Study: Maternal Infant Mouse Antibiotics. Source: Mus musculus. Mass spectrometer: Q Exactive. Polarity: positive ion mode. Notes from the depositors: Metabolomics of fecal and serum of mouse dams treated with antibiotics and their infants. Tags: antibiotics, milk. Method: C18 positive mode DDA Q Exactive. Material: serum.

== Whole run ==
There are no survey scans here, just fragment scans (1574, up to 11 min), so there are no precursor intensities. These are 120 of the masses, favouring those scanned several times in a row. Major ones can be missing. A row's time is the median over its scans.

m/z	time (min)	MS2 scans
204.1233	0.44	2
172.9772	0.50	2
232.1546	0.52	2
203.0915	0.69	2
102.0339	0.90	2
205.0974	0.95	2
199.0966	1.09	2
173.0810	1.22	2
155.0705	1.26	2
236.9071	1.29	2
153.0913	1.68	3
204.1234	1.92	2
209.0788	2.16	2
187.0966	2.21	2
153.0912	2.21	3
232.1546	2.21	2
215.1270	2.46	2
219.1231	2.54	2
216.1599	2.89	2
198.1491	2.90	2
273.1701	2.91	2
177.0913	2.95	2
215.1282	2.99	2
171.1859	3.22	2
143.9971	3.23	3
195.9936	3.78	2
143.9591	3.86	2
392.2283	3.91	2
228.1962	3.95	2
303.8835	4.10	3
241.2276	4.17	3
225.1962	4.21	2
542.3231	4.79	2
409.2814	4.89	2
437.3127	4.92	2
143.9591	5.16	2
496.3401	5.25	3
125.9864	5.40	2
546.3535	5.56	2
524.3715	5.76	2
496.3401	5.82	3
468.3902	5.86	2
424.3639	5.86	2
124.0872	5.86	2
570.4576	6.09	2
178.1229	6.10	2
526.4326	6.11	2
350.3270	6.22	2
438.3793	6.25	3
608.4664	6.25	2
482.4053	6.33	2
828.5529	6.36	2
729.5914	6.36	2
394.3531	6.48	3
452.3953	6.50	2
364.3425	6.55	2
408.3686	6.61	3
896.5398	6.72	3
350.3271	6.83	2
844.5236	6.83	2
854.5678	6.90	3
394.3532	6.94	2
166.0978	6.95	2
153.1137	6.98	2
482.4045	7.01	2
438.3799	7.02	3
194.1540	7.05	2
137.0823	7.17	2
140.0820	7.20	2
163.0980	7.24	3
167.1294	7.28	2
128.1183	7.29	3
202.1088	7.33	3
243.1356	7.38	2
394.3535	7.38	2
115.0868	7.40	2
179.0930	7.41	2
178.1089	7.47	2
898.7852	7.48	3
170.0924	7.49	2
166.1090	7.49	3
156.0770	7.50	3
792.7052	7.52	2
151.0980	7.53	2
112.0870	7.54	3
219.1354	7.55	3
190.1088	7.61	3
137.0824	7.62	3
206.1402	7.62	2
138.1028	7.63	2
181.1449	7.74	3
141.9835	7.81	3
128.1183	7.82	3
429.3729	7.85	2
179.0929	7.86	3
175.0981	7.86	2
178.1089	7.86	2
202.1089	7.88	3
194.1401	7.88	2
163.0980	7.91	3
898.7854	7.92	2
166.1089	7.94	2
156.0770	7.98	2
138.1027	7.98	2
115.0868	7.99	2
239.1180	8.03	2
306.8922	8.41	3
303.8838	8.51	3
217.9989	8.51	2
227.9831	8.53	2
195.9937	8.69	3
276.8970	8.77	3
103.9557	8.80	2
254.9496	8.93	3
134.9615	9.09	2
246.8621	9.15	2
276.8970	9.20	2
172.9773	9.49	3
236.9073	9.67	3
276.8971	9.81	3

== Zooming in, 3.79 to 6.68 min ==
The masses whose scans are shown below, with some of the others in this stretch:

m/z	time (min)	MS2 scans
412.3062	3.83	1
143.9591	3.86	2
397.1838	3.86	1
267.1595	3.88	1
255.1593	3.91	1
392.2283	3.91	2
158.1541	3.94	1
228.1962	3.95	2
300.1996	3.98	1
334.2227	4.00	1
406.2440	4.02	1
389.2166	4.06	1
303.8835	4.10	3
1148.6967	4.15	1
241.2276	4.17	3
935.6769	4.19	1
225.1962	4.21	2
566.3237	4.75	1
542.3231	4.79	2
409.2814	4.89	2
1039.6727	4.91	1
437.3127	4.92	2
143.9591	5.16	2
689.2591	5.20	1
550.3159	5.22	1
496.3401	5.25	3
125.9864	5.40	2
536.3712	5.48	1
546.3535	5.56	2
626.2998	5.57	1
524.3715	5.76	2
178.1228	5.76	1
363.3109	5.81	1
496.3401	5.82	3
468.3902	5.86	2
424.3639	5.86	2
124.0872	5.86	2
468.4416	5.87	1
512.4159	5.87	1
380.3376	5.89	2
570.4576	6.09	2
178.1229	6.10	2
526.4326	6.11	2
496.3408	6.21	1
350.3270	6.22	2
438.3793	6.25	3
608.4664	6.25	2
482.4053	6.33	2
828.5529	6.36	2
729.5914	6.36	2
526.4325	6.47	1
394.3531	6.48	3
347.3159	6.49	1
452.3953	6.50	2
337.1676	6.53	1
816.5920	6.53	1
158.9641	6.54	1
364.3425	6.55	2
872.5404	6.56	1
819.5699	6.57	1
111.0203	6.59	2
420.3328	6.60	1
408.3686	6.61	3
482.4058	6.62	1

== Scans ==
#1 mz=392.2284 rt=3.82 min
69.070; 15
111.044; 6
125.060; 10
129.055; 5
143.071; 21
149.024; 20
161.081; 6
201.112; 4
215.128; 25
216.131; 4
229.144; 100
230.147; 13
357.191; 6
Ion C18H34NO8+, likely [M+NH4]+ of C18H30O8; structure open. Estimated probability 0.98. Likely class: Carboxylic acids and derivatives.
Fragment ions: m/z 69.070 C5H9+; m/z 111.044 C6H7O2+; m/z 125.060 C7H9O2+; m/z 129.055 C6H9O3+; m/z 143.071 C7H11O3+; m/z 149.024 C8H5O3+; m/z 161.081 C7H13O4+; m/z 201.112 C10H17O4+; m/z 215.128 C11H19O4+; m/z 229.144 C12H21O4+; m/z 357.191 C18H29O7+ loss of H2O + NH3
Chance of each structure for C18H30O8 [M+NH4]+: CC(C)(COC(=O)CCCCCC(=O)O)COC(=O)CCCCC(=O)O (in silico): 0.17; CC(CCOC(=O)CCCCC(=O)O)CCOC(=O)CCCCC(=O)O: 0.03; none of these: 0.80

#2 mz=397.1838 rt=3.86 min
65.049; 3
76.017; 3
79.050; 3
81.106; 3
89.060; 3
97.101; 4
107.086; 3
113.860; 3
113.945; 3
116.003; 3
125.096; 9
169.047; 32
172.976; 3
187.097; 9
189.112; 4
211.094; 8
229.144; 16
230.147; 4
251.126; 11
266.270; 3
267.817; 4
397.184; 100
Comes out with scan 1, and together they fit one molecule, C18H30O8, as [M+NH4]+ there and [M+Na]+ here. So this ion is probably C18H30NaO8+.
Fragment ions: m/z 89.060 C4H9O2+; m/z 97.101 C7H13+; m/z 107.086 C8H11+; m/z 125.096 C8H13O+; m/z 169.047 C6H10NaO4+; m/z 187.097 C9H15O4+; m/z 189.112 C9H17O4+; m/z 211.094 C9H16NaO4+; m/z 229.144 C12H21O4+; m/z 251.126 C12H20NaO4+; m/z 397.184 C18H30NaO8+ precursor
Chance of each structure for C18H30O8 [M+Na]+: CC(COC(=O)CCCCC(=O)O)OC(=O)CCCCCCCC(=O)O (in silico): 0.07; CC(COC(=O)CCCCCCCC(=O)O)OC(=O)CCCCC(=O)O (in silico): 0.03; none of these: 0.90

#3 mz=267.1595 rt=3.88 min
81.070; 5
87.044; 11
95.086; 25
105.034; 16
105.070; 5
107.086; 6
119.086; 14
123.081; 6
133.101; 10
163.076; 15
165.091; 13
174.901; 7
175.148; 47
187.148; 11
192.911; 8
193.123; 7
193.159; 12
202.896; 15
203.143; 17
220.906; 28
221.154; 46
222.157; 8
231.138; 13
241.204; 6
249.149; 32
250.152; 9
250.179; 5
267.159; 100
The ion is C15H23O4+. Estimated probability 1.00.
Fragment ions: m/z 81.070 C6H9+; m/z 87.044 C4H7O2+; m/z 95.086 C7H11+; m/z 105.034 C7H5O+; m/z 105.070 C8H9+; m/z 107.086 C8H11+; m/z 119.086 C9H11+; m/z 123.081 C8H11O+; m/z 133.101 C10H13+; m/z 163.076 C10H11O2+; m/z 165.091 C10H13O2+; m/z 175.148 C13H19+ loss of C2H4O4; m/z 187.148 C14H19+ loss of CH4O4; m/z 193.123 C12H17O2+ loss of C3H6O2; m/z 193.159 C13H21O+ loss of C2H2O3; m/z 203.143 C14H19O+ loss of CH2O2 + H2O; m/z 221.154 C14H21O2+ loss of CH2O2; m/z 231.138 C15H19O2+ loss of 2 H2O; m/z 249.149 C15H21O3+ loss of H2O; m/z 267.159 C15H23O4+ precursor

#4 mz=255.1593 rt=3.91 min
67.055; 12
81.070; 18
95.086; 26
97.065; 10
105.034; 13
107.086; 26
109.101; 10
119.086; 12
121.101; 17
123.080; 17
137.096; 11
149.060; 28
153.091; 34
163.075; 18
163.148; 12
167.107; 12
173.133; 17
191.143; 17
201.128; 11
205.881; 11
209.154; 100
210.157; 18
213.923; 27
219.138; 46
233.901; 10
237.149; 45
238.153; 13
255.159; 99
Ion C14H23O4+, likely [M+H]+ of C14H22O4; structure open. Estimated probability 0.96.
Fragment ions: m/z 67.055 C5H7+; m/z 81.070 C6H9+; m/z 95.086 C7H11+; m/z 97.065 C6H9O+; m/z 105.034 C7H5O+; m/z 107.086 C8H11+; m/z 109.101 C8H13+; m/z 119.086 C9H11+; m/z 121.101 C9H13+; m/z 123.080 C8H11O+; m/z 137.096 C9H13O+; m/z 153.091 C9H13O2+; m/z 163.148 C12H19+ loss of C2H4O4; m/z 167.107 C10H15O2+ loss of C4H8O2; m/z 173.133 C13H17+; m/z 191.143 C13H19O+ loss of CH2O2 + H2O; m/z 201.128 C14H17O+ loss of 3 H2O; m/z 209.154 C13H21O2+ loss of CH2O2; m/z 219.138 C14H19O2+ loss of 2 H2O; m/z 237.149 C14H21O3+ loss of H2O; m/z 255.159 C14H23O4+ precursor
Chance of each structure for C14H22O4 [M+H]+: 4-methyl-2-octyl-5-oxo-2H-furan-3-carboxylic acid, CCCCCCCCC1OC(=O)C(C)=C1C(=O)O: 0.19; none of these: 0.81

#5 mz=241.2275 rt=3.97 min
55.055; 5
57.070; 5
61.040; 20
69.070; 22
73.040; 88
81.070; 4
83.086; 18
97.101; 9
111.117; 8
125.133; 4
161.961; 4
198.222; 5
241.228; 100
Ion C14H29N2O+, likely [M+H]+ of C14H28N2O; structure open. Estimated probability 0.87.
Fragment ions: m/z 55.055 C4H7+; m/z 57.070 C4H9+; m/z 69.070 C5H9+; m/z 73.040 C2H5N2O+; m/z 81.070 C6H9+; m/z 83.086 C6H11+; m/z 97.101 C7H13+; m/z 111.117 C8H15+; m/z 125.133 C9H17+; m/z 198.222 C13H28N+ loss of HNCO; m/z 241.228 C14H29N2O+ precursor
Chance of each structure for C14H28N2O [M+H]+: 4-undecylimidazolidin-2-one, CCCCCCCCCCCC1CNC(=O)N1: 0.08; 5,5-dipentyl-1,3-diazinan-2-one, CCCCCC1(CCCCC)CNC(=O)NC1: 0.07; 4,5,6-tri(propan-2-yl)-1,3-diazepan-2-one, CC(C)C1CNC(=O)NC(C(C)C)C1C(C)C: 0.04; CCCCCC1(CCCCC)CCNC(=O)N1 (in silico): 0.03; none of these: 0.78

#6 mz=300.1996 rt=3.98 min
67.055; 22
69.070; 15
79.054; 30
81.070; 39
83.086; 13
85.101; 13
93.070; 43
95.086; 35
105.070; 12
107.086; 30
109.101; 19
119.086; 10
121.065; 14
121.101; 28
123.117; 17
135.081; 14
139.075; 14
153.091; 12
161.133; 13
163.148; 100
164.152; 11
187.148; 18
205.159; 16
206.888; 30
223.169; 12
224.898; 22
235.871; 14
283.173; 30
The ion is C16H30NO2S+. Estimated probability 0.93.
Fragment ions: m/z 67.055 C5H7+; m/z 69.070 C5H9+; m/z 79.054 C6H7+; m/z 81.070 C6H9+; m/z 83.086 C6H11+; m/z 85.101 C6H13+; m/z 93.070 C7H9+; m/z 95.086 C7H11+; m/z 105.070 C8H9+; m/z 107.086 C8H11+; m/z 109.101 C8H13+; m/z 119.086 C9H11+; m/z 121.065 C8H9O+; m/z 121.101 C9H13+; m/z 123.117 C9H15+; m/z 135.081 C9H11O+; m/z 139.075 C8H11O2+; m/z 153.091 C9H13O2+; m/z 161.133 C12H17+; m/z 163.148 C12H19+; m/z 187.148 C14H19+; m/z 205.159 C14H21O+; m/z 223.169 C14H23O2+ loss of C2H7NS; m/z 283.173 C16H27O2S+ loss of NH3

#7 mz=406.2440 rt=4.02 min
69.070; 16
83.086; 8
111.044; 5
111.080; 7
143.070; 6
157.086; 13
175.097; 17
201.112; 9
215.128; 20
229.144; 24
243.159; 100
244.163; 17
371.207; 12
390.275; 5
Ion C19H36NO8+, likely [M+NH4]+ of C19H32O8; structure open. Estimated probability 0.96. Likely class: Carboxylic acids and derivatives.
Fragment ions: m/z 69.070 C5H9+; m/z 83.086 C6H11+; m/z 111.044 C6H7O2+; m/z 111.080 C7H11O+; m/z 143.070 C7H11O3+; m/z 157.086 C8H13O3+; m/z 175.097 C8H15O4+; m/z 201.112 C10H17O4+; m/z 215.128 C11H19O4+; m/z 229.144 C12H21O4+; m/z 243.159 C13H23O4+; m/z 371.207 C19H31O7+ loss of H2O + NH3

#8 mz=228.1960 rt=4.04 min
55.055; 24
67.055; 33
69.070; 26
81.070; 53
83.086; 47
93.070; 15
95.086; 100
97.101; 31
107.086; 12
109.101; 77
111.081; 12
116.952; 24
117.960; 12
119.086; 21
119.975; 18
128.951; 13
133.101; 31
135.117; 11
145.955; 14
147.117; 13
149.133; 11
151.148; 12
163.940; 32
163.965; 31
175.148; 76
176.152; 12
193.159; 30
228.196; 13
The ion is C13H26NO2+. Estimated probability 1.00.
Fragment ions: m/z 55.055 C4H7+; m/z 67.055 C5H7+; m/z 69.070 C5H9+; m/z 81.070 C6H9+; m/z 83.086 C6H11+; m/z 93.070 C7H9+; m/z 95.086 C7H11+; m/z 97.101 C7H13+; m/z 107.086 C8H11+; m/z 109.101 C8H13+; m/z 111.081 C7H11O+; m/z 119.086 C9H11+; m/z 133.101 C10H13+; m/z 135.117 C10H15+; m/z 147.117 C11H15+; m/z 149.133 C11H17+; m/z 151.148 C11H19+ loss of C2H7NO2; m/z 175.148 C13H19+ loss of 2 H2O + NH3; m/z 193.159 C13H21O+ loss of H2O + NH3; m/z 228.196 C13H26NO2+ precursor

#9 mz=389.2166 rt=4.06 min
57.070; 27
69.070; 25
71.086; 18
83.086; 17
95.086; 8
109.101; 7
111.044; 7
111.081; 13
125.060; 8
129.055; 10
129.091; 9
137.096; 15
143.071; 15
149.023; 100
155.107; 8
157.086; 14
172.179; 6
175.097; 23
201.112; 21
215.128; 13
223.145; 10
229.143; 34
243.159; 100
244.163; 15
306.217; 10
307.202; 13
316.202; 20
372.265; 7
Comes out with scan 7, and together they fit one molecule, C19H32O8, as [M+NH4]+ there and [M+H]+ here. So this ion is probably C19H33O8+.
Fragment ions: m/z 57.070 C4H9+; m/z 69.070 C5H9+; m/z 71.086 C5H11+; m/z 83.086 C6H11+; m/z 95.086 C7H11+; m/z 109.101 C8H13+; m/z 111.044 C6H7O2+; m/z 111.081 C7H11O+; m/z 125.060 C7H9O2+; m/z 129.055 C6H9O3+; m/z 129.091 C7H13O2+; m/z 137.096 C9H13O+; m/z 143.071 C7H11O3+; m/z 149.023 C8H5O3+; m/z 155.107 C9H15O2+; m/z 157.086 C8H13O3+; m/z 175.097 C8H15O4+; m/z 201.112 C10H17O4+; m/z 215.128 C11H19O4+; m/z 229.143 C12H21O4+; m/z 243.159 C13H23O4+

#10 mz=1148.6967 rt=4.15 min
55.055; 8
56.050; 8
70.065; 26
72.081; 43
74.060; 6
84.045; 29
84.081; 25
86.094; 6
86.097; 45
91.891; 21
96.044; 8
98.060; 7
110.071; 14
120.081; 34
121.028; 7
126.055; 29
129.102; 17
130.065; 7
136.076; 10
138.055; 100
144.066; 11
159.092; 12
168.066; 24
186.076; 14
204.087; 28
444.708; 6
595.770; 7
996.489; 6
Low-mass fragments fit 168.066 C8H10NO3+, 159.092 C10H11N2+, 144.066 C6H10NO3+, 138.055 C7H8NO2+, 136.076 C8H10NO+, 130.065 C9H8N+, 129.102 C6H13N2O+, 126.055 C6H8NO2+, 121.028 C7H5O2+, 120.081 C8H10N+, 110.071 C5H8N3+, 98.060 C5H8NO+, 96.044 C5H6NO+, 86.097 C5H12N+, 84.081 C5H10N+, 84.045 C4H6NO+, 74.060 C3H8NO+, 72.081 C4H10N+, 70.065 C4H8N+, 56.050 C3H6N+. Often a marker: 120.081 (phenylalanine immonium), 86.097 (leucine or isoleucine immonium), 84.081 (lysine or pipecolate immonium); isomers are possible. No formula scored well. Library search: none.

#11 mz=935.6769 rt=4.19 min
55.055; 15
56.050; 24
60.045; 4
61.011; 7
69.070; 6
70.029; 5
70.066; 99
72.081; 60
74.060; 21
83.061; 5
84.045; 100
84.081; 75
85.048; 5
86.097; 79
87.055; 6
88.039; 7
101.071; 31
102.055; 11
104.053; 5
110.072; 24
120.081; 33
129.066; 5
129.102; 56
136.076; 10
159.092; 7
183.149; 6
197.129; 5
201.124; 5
Low-mass fragments fit 159.092 C10H11N2+, 136.076 C8H10NO+, 129.102 C6H13N2O+, 129.066 C5H9N2O2+, 120.081 C8H10N+, 110.072 C5H8N3+, 102.055 C4H8NO2+, 101.071 C4H9N2O+, 88.039 C3H6NO2+, 87.055 C3H7N2O+, 86.097 C5H12N+, 84.081 C5H10N+, 84.045 C4H6NO+, 74.060 C3H8NO+, 72.081 C4H10N+, 70.066 C4H8N+, 70.029 C3H4NO+, 69.070 C5H9+, 56.050 C3H6N+, 55.055 C4H7+. Often a marker: 120.081 (phenylalanine immonium), 110.072 (histidine immonium), 86.097 (leucine or isoleucine immonium); isomers are possible. No formula scored well. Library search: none.

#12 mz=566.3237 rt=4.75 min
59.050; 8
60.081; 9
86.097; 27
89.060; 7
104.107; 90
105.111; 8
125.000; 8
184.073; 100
The ion is C28H50NNaO7P+. Estimated probability 0.98. Likely class: Glycerophospholipids.
Fragment ions: m/z 59.050 C3H7O+; m/z 60.081 C3H10N+; m/z 86.097 C5H12N+; m/z 104.107 C5H14NO+

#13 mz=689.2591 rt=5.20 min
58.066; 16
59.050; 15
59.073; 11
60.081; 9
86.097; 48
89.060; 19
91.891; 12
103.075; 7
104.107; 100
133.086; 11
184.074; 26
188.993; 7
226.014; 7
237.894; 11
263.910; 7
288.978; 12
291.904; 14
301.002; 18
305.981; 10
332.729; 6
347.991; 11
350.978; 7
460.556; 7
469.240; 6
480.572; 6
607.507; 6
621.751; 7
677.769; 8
Low-mass fragments fit 133.086 C6H13O3+, 104.107 C5H14NO+, 103.075 C5H11O2+, 89.060 C4H9O2+, 86.097 C5H12N+, 60.081 C3H10N+, 59.050 C3H7O+, 58.066 C3H8N+. Often a marker: 104.107 (choline), 89.060 (polyethylene glycol unit); isomers are possible. No formula scored well. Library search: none.

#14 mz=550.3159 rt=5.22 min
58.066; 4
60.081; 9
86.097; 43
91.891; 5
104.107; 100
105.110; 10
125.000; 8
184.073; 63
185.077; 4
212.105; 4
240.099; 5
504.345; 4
The ion is C26H49NO9P+. Estimated probability 0.93. Likely class: Glycerophospholipids.
Fragment ions: m/z 58.066 C3H8N+; m/z 60.081 C3H10N+; m/z 86.097 C5H12N+; m/z 104.107 C5H14NO+; m/z 125.000 C2H6O4P+; m/z 184.073 C5H15NO4P+; m/z 212.105 C7H19NO4P+; m/z 240.099 C8H19NO5P+

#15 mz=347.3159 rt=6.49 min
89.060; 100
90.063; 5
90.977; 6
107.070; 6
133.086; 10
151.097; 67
[M+H]+ of C20H42O4; probably 2-[2-(2-tetradecoxyethoxy)ethoxy]ethanol, CCCCCCCCCCCCCCOCCOCCOCCO or a near isomer. Estimated probability 0.74. Likely class: Organooxygen compounds.
Fragment ions: m/z 107.070 C4H11O3+; m/z 151.097 C6H15O4+

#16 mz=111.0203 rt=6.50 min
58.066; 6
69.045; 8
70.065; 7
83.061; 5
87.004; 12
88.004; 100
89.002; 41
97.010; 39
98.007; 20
No formula scored well. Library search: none.

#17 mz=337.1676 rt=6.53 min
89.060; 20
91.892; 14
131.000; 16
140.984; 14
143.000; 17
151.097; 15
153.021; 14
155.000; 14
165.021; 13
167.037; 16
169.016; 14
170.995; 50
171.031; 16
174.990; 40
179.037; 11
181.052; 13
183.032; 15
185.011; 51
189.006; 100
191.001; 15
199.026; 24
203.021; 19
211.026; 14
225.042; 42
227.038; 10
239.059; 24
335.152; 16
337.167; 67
Likely metal adduct ion. Estimated probability 0.88.

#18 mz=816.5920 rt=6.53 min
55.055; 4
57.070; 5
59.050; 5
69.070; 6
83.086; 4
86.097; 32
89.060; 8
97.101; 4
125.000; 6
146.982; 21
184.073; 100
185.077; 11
Tentative composition C46H84NNaO7P+. Estimated probability 0.57. Likely class: Glycerophospholipids.
Fragment ions: m/z 55.055 C4H7+; m/z 57.070 C4H9+; m/z 59.050 C3H7O+; m/z 69.070 C5H9+; m/z 83.086 C6H11+; m/z 86.097 C5H12N+; m/z 97.101 C7H13+; m/z 146.982 C2H5NaO4P+

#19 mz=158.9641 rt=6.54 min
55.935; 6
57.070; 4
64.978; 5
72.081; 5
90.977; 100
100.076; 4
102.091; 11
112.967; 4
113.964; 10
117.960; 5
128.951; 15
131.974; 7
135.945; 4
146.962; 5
Likely salt cluster ion. A better scan would help confirm this. Estimated probability 0.78.

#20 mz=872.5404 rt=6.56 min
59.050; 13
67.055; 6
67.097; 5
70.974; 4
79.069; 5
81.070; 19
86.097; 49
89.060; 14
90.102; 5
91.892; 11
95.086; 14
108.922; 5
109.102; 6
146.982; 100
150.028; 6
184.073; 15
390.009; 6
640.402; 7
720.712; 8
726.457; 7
Tentative composition C47H80NNaO10P+. This ion alone may not settle the call. Estimated probability 0.77.
Fragment ions: m/z 59.050 C3H7O+; m/z 67.055 C5H7+; m/z 81.070 C6H9+; m/z 86.097 C5H12N+; m/z 95.086 C7H11+; m/z 109.102 C8H13+; m/z 146.982 C2H5NaO4P+

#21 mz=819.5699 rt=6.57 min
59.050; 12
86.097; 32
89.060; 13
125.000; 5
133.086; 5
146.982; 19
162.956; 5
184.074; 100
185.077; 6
Low-mass fragments fit 89.060 C4H9O2+, 86.097 C5H12N+, 59.050 C3H7O+. No formula scored well. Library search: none.

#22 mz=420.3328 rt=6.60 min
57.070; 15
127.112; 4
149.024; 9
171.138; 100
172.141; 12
Likely Triethylene glycol bis(2-ethylhexanoate), CCCCC(CC)C(=O)OCCOCCOCCOC(=O)C(CC)CCCC (C22H42O6, [M+NH4]+). Estimated probability 0.75.
Fragment ions: m/z 57.070 C4H9+ from *CCCC; m/z 127.112 C8H15O+ from *C(=O)C(CC)CCCC; m/z 171.138 C10H19O2+ from *CCOC(=O)C(CC)CCCC
Chance of each structure for C22H42O6 [M+NH4]+: Triethylene glycol bis(2-ethylhexanoate), CCCCC(CC)C(=O)OCCOCCOCCOC(=O)C(CC)CCCC: 0.75; none of these: 0.25

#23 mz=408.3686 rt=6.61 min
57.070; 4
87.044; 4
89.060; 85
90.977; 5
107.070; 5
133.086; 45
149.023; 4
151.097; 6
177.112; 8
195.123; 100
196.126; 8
[M+NH4]+ of C22H46O5; a weak lead is 2-[2-[2-(2-tetradecoxyethoxy)ethoxy]ethoxy]ethanol, CCCCCCCCCCCCCCOCCOCCOCCOCCO or something close to it. Estimated probability 0.63. Likely class: Organooxygen compounds.
Fragment ions: m/z 57.070 C4H9+; m/z 87.044 C4H7O2+; m/z 107.070 C4H11O3+; m/z 151.097 C6H15O4+; m/z 195.123 C8H19O5+

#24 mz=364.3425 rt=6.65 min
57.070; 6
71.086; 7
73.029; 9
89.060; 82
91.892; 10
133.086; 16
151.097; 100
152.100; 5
Comes out with scan 15, and together they fit one molecule, C20H42O4, as [M+H]+ there and [M+NH4]+ here. [M+NH4]+ of C20H42O4; a weak lead is 2-[2-(2-tetradecoxyethoxy)ethoxy]ethanol, CCCCCCCCCCCCCCOCCOCCOCCO or something close to it. Estimated probability 0.50. Likely class: Organooxygen compounds.
Fragment ions: m/z 57.070 C4H9+; m/z 71.086 C5H11+; m/z 73.029 C3H5O2+; m/z 151.097 C6H15O4+

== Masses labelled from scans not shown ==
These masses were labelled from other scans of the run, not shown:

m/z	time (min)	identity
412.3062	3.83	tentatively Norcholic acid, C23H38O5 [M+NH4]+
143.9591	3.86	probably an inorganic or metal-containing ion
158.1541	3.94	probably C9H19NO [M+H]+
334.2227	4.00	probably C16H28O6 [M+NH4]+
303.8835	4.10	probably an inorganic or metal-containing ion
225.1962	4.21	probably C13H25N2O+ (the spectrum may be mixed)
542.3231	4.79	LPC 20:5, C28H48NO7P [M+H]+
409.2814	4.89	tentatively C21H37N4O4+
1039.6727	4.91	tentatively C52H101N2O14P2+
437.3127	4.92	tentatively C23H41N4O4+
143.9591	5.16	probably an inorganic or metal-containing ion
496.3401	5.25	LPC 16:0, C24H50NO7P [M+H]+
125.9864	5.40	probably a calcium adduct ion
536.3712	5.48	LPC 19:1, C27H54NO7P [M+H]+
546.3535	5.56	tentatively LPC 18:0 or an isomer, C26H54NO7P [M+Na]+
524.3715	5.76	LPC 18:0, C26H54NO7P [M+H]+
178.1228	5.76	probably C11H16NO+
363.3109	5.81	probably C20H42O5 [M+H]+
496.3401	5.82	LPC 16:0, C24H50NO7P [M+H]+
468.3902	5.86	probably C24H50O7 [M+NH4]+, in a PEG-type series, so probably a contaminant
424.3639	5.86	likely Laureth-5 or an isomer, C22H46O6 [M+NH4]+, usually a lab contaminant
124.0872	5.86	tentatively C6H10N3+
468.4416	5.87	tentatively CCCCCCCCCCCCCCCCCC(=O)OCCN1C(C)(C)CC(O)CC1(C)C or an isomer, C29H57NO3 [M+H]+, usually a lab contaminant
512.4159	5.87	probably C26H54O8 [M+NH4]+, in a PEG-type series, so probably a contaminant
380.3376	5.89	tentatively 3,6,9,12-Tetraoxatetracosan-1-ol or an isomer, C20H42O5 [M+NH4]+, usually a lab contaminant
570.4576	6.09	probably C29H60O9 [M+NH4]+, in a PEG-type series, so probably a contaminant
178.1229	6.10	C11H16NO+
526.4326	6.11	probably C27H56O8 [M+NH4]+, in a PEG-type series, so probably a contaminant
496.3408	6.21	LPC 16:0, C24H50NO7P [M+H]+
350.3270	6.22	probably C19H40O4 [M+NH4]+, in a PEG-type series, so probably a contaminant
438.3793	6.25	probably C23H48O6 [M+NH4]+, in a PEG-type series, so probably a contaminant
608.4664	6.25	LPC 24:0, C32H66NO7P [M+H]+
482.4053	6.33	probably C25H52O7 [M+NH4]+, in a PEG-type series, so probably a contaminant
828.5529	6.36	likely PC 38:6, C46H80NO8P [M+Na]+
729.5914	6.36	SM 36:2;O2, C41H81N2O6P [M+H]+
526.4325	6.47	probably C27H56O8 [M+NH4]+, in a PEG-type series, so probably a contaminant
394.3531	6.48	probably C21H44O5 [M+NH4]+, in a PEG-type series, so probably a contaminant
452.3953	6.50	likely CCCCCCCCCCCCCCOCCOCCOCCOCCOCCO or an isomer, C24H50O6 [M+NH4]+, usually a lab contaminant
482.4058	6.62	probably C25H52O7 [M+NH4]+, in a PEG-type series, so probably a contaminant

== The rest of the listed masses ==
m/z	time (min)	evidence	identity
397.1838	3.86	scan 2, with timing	probably [M+Na]+ of the molecule that gives 392.2283 (C18H30O8)
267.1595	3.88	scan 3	C15H23O4+
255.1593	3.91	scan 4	probably C14H22O4 [M+H]+
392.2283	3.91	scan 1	probably C18H30O8 [M+NH4]+
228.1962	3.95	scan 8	C13H26NO2+
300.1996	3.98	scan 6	C16H30NO2S+
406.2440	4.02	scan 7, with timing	probably [M+NH4]+ of the molecule that gives 389.2166 (C19H32O8)
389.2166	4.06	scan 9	probably C19H32O8 [M+H]+
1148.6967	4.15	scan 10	unassigned
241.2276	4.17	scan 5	probably C14H28N2O [M+H]+
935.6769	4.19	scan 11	unassigned
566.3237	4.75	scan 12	C28H50NNaO7P+
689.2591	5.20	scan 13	unassigned
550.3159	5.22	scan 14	C26H49NO9P+
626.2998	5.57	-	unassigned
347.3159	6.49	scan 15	likely 2-[2-(2-tetradecoxyethoxy)ethoxy]ethanol or an isomer, C20H42O4 [M+H]+, usually a lab contaminant
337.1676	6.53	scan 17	probably a metal adduct ion
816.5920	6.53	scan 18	tentatively C46H84NNaO7P+
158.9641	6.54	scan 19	probably a salt cluster ion
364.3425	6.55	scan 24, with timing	probably [M+NH4]+ of the molecule that gives 347.3159 (likely 2-[2-(2-tetradecoxyethoxy)ethoxy]ethanol or an isomer), usually a lab contaminant
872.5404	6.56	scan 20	tentatively C47H80NNaO10P+
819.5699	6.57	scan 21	unassigned
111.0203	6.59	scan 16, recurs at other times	unassigned (perhaps background, or a peak's tail)
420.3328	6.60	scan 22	likely Triethylene glycol bis(2-ethylhexanoate), C22H42O6 [M+NH4]+, usually a lab contaminant
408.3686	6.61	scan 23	tentatively 2-[2-[2-(2-tetradecoxyethoxy)ethoxy]ethoxy]ethanol or an isomer, C22H46O5 [M+NH4]+, usually a lab contaminant

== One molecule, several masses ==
- At 3.91 min, 2 masses probably come from one molecule, C18H30O8: 392.2283 [M+NH4]+ and 397.1838 [M+Na]+.
- At 4.06 min, 2 masses probably come from one molecule, C19H32O8: 389.2166 [M+H]+ and 406.2440 [M+NH4]+.
- At 6.49 min, 2 masses probably come from one molecule, likely 2-[2-(2-tetradecoxyethoxy)ethoxy]ethanol or an isomer (C20H42O4), usually a lab contaminant: 347.3159 [M+H]+ and 364.3425 [M+NH4]+.